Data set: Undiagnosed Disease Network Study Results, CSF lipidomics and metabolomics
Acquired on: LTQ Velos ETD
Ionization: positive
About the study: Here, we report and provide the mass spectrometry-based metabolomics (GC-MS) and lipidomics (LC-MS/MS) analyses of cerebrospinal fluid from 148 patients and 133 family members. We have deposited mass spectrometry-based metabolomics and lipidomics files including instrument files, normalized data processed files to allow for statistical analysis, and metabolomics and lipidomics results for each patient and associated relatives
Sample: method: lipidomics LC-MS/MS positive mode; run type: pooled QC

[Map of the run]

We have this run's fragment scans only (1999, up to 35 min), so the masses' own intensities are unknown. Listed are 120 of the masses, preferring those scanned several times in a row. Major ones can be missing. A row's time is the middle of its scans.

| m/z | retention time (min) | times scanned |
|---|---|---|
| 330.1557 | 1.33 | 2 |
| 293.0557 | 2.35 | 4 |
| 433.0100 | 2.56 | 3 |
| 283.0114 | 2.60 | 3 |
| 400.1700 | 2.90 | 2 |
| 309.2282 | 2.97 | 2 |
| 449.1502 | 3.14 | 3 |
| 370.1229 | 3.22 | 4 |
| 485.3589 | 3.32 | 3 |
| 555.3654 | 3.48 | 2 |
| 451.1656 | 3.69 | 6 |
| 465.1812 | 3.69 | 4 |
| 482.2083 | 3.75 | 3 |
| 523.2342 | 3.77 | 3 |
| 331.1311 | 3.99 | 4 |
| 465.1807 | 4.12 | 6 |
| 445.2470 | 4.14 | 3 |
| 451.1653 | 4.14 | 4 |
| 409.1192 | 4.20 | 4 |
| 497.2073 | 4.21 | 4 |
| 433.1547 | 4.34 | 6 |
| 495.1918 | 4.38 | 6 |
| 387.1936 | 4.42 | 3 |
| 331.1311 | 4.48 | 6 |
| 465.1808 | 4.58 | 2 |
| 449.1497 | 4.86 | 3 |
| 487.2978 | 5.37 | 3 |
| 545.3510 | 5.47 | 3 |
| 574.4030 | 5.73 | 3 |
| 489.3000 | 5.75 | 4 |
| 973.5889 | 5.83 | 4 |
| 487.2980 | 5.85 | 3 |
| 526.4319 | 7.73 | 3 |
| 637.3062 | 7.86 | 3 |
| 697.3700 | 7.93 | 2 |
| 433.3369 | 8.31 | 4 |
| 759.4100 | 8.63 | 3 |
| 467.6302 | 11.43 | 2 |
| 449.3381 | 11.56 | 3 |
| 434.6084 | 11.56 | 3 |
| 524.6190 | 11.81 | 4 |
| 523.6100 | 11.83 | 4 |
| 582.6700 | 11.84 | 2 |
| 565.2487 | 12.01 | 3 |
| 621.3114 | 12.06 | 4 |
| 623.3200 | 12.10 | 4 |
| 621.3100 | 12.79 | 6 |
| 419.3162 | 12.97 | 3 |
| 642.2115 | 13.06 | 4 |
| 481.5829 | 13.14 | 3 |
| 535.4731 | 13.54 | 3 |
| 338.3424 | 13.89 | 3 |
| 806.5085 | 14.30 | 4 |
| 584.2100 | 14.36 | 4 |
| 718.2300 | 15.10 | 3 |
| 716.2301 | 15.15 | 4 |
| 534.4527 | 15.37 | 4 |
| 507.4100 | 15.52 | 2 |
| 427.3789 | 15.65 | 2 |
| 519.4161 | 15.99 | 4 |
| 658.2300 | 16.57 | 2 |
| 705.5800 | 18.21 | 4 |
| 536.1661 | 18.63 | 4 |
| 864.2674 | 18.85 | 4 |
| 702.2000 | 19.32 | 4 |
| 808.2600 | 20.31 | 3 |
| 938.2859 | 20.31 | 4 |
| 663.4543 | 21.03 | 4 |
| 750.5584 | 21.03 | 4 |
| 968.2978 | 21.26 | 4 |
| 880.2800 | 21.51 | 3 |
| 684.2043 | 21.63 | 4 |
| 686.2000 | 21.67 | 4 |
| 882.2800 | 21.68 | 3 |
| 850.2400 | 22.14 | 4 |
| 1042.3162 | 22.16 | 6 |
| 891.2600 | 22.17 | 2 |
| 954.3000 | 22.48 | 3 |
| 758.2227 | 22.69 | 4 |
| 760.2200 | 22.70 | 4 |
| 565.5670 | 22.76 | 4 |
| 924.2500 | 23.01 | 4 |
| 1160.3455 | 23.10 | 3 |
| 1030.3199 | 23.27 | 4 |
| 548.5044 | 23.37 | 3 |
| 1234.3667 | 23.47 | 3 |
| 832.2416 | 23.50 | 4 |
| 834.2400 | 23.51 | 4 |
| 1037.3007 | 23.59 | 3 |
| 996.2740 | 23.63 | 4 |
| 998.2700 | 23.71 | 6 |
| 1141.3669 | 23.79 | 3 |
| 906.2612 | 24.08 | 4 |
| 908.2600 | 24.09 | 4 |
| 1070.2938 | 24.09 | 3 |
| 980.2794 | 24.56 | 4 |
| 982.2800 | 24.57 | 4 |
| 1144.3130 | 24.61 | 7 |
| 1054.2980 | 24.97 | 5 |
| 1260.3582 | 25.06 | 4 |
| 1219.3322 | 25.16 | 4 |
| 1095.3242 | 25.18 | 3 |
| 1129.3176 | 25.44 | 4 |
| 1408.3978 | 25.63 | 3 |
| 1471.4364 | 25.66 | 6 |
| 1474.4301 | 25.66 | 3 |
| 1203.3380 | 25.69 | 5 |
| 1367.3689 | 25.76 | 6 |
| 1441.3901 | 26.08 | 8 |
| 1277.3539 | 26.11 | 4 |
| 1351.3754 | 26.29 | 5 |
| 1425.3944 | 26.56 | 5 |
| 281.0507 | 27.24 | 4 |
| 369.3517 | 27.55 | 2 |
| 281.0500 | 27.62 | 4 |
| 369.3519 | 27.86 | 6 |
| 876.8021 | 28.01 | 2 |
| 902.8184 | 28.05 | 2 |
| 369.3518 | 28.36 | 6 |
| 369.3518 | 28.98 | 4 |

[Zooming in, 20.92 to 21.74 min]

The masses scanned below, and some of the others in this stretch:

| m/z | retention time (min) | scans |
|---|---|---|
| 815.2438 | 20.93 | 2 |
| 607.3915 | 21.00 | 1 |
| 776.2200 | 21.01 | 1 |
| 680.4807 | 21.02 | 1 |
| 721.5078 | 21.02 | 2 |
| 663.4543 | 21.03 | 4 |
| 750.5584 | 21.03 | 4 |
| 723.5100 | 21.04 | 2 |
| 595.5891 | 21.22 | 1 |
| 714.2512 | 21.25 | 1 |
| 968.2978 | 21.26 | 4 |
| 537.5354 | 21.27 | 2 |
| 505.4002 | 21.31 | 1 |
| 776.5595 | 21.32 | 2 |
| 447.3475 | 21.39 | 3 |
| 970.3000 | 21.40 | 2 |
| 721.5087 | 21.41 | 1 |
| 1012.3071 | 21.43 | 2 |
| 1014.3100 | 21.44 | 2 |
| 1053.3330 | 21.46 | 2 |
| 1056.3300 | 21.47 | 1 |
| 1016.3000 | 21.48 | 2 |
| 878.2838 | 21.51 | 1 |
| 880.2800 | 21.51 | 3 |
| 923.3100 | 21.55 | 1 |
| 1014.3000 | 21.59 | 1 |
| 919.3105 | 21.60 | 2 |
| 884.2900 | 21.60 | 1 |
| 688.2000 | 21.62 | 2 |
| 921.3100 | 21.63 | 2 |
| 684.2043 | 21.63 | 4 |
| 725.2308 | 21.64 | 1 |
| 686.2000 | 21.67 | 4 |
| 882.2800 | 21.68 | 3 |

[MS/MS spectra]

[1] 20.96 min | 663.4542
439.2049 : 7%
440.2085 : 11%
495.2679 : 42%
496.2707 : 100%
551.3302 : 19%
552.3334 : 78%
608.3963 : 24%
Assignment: Tentatively Tris(2,4-di-tert-butylphenyl)phosphate, CC(C)(C)c1ccc(OP(=O)(Oc2ccc(C(C)(C)C)cc2C(C)(C)C)Oc2ccc(C(C)(C)C)cc2C(C)(C)C)c(C(C)(C)C)c1 (C42H63O4P, [M+H]+).

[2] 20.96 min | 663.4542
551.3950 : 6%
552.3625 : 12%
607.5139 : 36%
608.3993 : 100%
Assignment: Ion formula probably C42H64O4P+. A better scan would help confirm this.
Annotated peaks: 608.3993 C38H57O4P+•
Chance of each structure for C42H63O4P [M+H]+: Tris(2,4-di-tert-butylphenyl)phosphate, CC(C)(C)c1ccc(OP(=O)(Oc2ccc(C(C)(C)C)cc2C(C)(C)C)Oc2ccc(C(C)(C)C)cc2C(C)(C)C)c(C(C)(C)C)c1, p=0.33; none of these, p=0.67

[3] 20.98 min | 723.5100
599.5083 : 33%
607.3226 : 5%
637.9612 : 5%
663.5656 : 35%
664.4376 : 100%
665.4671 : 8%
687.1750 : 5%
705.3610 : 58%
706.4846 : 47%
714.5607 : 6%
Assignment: Precursor loses NH3 to 706.4846, C3H9N to 664.4376.

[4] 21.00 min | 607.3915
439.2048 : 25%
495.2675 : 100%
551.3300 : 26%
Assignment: Ion C38H56O4P+, likely [M+H]+ of C38H55O4P; structure open.
Annotated peaks: 439.2048 C26H32O4P+; 495.2675 C30H40O4P+; 551.3300 C34H48O4P+ loss of C4H8
Chance of each structure for C38H55O4P [M+H]+: CC(C)(C)c1ccc(OP(=O)(Oc2ccc(C(C)(C)C)cc2C(C)(C)C)Oc2ccc(C(C)(C)C)cc2C(C)(C)C)cc1 (in silico), p=0.16; (2-tert-butylphenyl) bis(2,4-ditert-butylphenyl) phosphate, CC(C)(C)c1ccc(OP(=O)(Oc2ccccc2C(C)(C)C)Oc2ccc(C(C)(C)C)cc2C(C)(C)C)c(C(C)(C)C)c1, p=0.04; none of these, p=0.80

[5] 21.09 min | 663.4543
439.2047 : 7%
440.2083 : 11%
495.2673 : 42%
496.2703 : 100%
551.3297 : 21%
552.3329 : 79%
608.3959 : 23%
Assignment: Tentatively Tris(2,4-di-tert-butylphenyl)phosphate, CC(C)(C)c1ccc(OP(=O)(Oc2ccc(C(C)(C)C)cc2C(C)(C)C)Oc2ccc(C(C)(C)C)cc2C(C)(C)C)c(C(C)(C)C)c1 (C42H63O4P, [M+H]+).

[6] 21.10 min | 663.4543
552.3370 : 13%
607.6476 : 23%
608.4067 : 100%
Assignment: Ion formula probably C42H64O4P+. A better scan would help confirm this. Much of the strong signal is not assigned to this ion.

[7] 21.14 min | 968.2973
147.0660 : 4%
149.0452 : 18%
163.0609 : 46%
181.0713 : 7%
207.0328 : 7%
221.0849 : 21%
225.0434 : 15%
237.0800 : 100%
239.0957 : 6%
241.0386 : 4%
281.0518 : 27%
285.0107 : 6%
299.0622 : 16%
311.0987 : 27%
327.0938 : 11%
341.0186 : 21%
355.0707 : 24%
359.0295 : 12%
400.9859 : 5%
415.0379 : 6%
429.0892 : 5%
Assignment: Fragments with one fitting formula: 163.0609 C6H11O5+, 149.0452 C5H9O5+.

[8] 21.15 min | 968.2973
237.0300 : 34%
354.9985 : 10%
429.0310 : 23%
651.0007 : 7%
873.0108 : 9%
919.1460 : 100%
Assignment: Likely siloxane background ion. A better scan would help confirm this.

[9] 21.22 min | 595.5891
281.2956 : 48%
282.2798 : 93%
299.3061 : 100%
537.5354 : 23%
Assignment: Formula candidates: C36H75N4O2+, score 0.48.

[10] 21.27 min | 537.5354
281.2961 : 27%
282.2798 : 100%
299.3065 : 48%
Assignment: Likely N-[2-(hexadecanoylamino)ethyl]hexadecanamide, CCCCCCCCCCCCCCCC(=O)NCCNC(=O)CCCCCCCCCCCCCCC or a close isomer (C34H68N2O2, [M+H]+). Class: Fatty Acyls.
Annotated peaks: 281.2961 C18H37N2+; 282.2798 C18H36NO+; 299.3065 C18H39N2O+

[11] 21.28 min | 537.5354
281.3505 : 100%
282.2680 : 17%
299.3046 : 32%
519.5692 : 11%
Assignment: Composition C34H69N2O2+; not identified further. A better scan would help confirm this. Much of the strong signal is not assigned to this ion.

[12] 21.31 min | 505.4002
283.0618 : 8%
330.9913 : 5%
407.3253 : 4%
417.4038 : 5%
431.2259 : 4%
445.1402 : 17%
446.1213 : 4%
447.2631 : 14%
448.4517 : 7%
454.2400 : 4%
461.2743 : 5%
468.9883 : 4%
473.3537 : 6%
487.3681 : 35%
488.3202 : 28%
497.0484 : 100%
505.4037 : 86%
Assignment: Ion formula probably C30H53N2O4+. A better scan would help confirm this.

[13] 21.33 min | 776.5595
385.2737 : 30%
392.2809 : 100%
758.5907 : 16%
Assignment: Ion formula probably C45H79NO7P+.
Annotated peaks: 385.2737 C25H37O3+; 392.2809 C23H38NO4+

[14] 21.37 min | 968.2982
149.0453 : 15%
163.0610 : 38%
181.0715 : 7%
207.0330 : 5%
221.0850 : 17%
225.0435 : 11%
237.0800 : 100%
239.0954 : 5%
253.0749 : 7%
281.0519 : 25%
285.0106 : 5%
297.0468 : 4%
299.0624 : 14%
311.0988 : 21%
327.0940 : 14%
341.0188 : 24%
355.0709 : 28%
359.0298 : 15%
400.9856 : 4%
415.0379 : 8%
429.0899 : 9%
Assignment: Fragments with one fitting formula: 163.0610 C6H11O5+, 149.0453 C5H9O5+.

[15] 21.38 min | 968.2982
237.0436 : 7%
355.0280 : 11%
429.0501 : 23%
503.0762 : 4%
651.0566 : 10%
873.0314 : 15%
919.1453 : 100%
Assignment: Likely siloxane background ion. A better scan would help confirm this.

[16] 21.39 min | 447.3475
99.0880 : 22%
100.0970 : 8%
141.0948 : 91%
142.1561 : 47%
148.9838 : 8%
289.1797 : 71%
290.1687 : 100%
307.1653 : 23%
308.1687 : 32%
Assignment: Ion formula probably C28H47O4+. Much of the strong signal is not assigned to this ion.

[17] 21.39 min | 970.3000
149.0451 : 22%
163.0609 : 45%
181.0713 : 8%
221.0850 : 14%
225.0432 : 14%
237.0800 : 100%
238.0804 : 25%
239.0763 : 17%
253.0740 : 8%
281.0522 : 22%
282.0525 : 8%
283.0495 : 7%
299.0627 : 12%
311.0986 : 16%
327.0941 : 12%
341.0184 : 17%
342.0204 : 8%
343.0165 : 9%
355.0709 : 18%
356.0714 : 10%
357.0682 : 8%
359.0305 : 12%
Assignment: Fragments with one fitting formula: 163.0609 C6H11O5+, 149.0451 C5H9O5+.

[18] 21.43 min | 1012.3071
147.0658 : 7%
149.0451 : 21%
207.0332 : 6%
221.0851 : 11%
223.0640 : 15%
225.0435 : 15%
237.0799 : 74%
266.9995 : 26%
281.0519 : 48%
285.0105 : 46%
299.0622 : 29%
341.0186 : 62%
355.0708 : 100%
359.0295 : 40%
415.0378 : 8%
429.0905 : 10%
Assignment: Fragments with one fitting formula: 149.0451 C5H9O5+, 147.0658 C6H11O4+.

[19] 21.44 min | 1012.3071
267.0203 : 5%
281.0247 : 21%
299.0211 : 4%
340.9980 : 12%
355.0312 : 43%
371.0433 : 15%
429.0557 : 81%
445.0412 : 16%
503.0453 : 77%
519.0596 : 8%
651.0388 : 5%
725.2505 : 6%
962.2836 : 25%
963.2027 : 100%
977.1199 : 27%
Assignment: Likely siloxane background ion. A better scan would help confirm this.

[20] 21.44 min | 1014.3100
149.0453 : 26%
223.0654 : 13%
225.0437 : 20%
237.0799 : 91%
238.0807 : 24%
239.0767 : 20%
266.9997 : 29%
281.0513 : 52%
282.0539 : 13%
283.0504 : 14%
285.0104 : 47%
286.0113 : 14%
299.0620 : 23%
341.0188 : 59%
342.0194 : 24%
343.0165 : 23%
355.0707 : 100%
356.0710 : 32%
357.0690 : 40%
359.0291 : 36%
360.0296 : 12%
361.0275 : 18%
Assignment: Fragments with one fitting formula: 149.0453 C5H9O5+.

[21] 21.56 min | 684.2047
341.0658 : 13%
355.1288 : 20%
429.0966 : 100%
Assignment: Likely siloxane background ion. A better scan would help confirm this.

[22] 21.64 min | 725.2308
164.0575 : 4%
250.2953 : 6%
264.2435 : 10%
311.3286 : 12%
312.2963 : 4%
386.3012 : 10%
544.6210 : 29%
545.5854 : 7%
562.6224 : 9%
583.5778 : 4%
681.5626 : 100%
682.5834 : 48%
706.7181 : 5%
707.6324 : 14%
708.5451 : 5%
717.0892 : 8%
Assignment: Ion formula probably C33H41O18+. A better scan would help confirm this. Much of the strong signal is not assigned to this ion.

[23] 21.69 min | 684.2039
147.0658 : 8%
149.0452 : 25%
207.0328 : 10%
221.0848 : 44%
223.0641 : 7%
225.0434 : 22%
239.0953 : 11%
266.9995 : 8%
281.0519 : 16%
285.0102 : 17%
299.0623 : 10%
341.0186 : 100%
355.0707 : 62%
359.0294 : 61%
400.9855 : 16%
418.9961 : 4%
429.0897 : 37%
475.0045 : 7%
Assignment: Fragments with one fitting formula: 149.0452 C5H9O5+, 147.0658 C6H11O4+.

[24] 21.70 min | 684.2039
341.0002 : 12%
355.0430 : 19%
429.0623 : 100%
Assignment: Likely siloxane background ion. A better scan would help confirm this.

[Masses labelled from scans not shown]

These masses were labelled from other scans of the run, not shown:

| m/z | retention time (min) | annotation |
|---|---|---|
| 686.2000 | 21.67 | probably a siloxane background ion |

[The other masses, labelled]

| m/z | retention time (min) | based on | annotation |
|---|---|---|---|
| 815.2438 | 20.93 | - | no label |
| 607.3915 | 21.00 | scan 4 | probably C38H55O4P [M+H]+ |
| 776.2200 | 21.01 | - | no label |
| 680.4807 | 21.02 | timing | probably [M+NH4]+ of the molecule that gives 663.4543 (tentatively Tris(2,4-di-tert-butylphenyl)phosphate), usually a lab contaminant |
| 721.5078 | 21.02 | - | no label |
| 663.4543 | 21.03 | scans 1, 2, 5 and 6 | tentatively Tris(2,4-di-tert-butylphenyl)phosphate, C42H63O4P [M+H]+, usually a lab contaminant |
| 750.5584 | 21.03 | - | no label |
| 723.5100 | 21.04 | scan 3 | no label |
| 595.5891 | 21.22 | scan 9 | no label |
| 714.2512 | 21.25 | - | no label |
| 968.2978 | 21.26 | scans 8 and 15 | probably a siloxane background ion |
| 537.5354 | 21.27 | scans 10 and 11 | likely N-[2-(hexadecanoylamino)ethyl]hexadecanamide or an isomer, C34H68N2O2 [M+H]+, usually a lab contaminant |
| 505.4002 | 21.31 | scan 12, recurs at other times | tentatively C30H53N2O4+ (perhaps background, or a peak's tail) |
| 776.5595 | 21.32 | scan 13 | tentatively C45H79NO7P+ |
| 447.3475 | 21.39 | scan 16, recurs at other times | tentatively C28H47O4+ (the spectrum may be mixed) (perhaps background, or a peak's tail) |
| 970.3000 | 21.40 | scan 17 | no label |
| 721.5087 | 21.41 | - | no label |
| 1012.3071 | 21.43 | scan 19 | probably a siloxane background ion |
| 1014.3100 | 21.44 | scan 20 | no label |
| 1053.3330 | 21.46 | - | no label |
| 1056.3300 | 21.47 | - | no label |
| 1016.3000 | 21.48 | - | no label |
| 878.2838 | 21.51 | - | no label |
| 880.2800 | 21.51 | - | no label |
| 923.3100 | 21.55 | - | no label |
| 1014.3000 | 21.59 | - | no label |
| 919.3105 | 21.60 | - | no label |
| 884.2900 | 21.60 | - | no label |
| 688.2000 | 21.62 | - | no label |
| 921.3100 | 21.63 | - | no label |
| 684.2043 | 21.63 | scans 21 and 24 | probably a siloxane background ion |
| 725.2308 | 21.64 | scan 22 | tentatively C33H41O18+ (the spectrum may be mixed) |
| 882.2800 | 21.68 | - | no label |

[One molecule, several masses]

- At 21.03 min, 2 masses probably come from one molecule, tentatively Tris(2,4-di-tert-butylphenyl)phosphate (C42H63O4P), usually a lab contaminant: 663.4543 [M+H]+ and 680.4807 [M+NH4]+.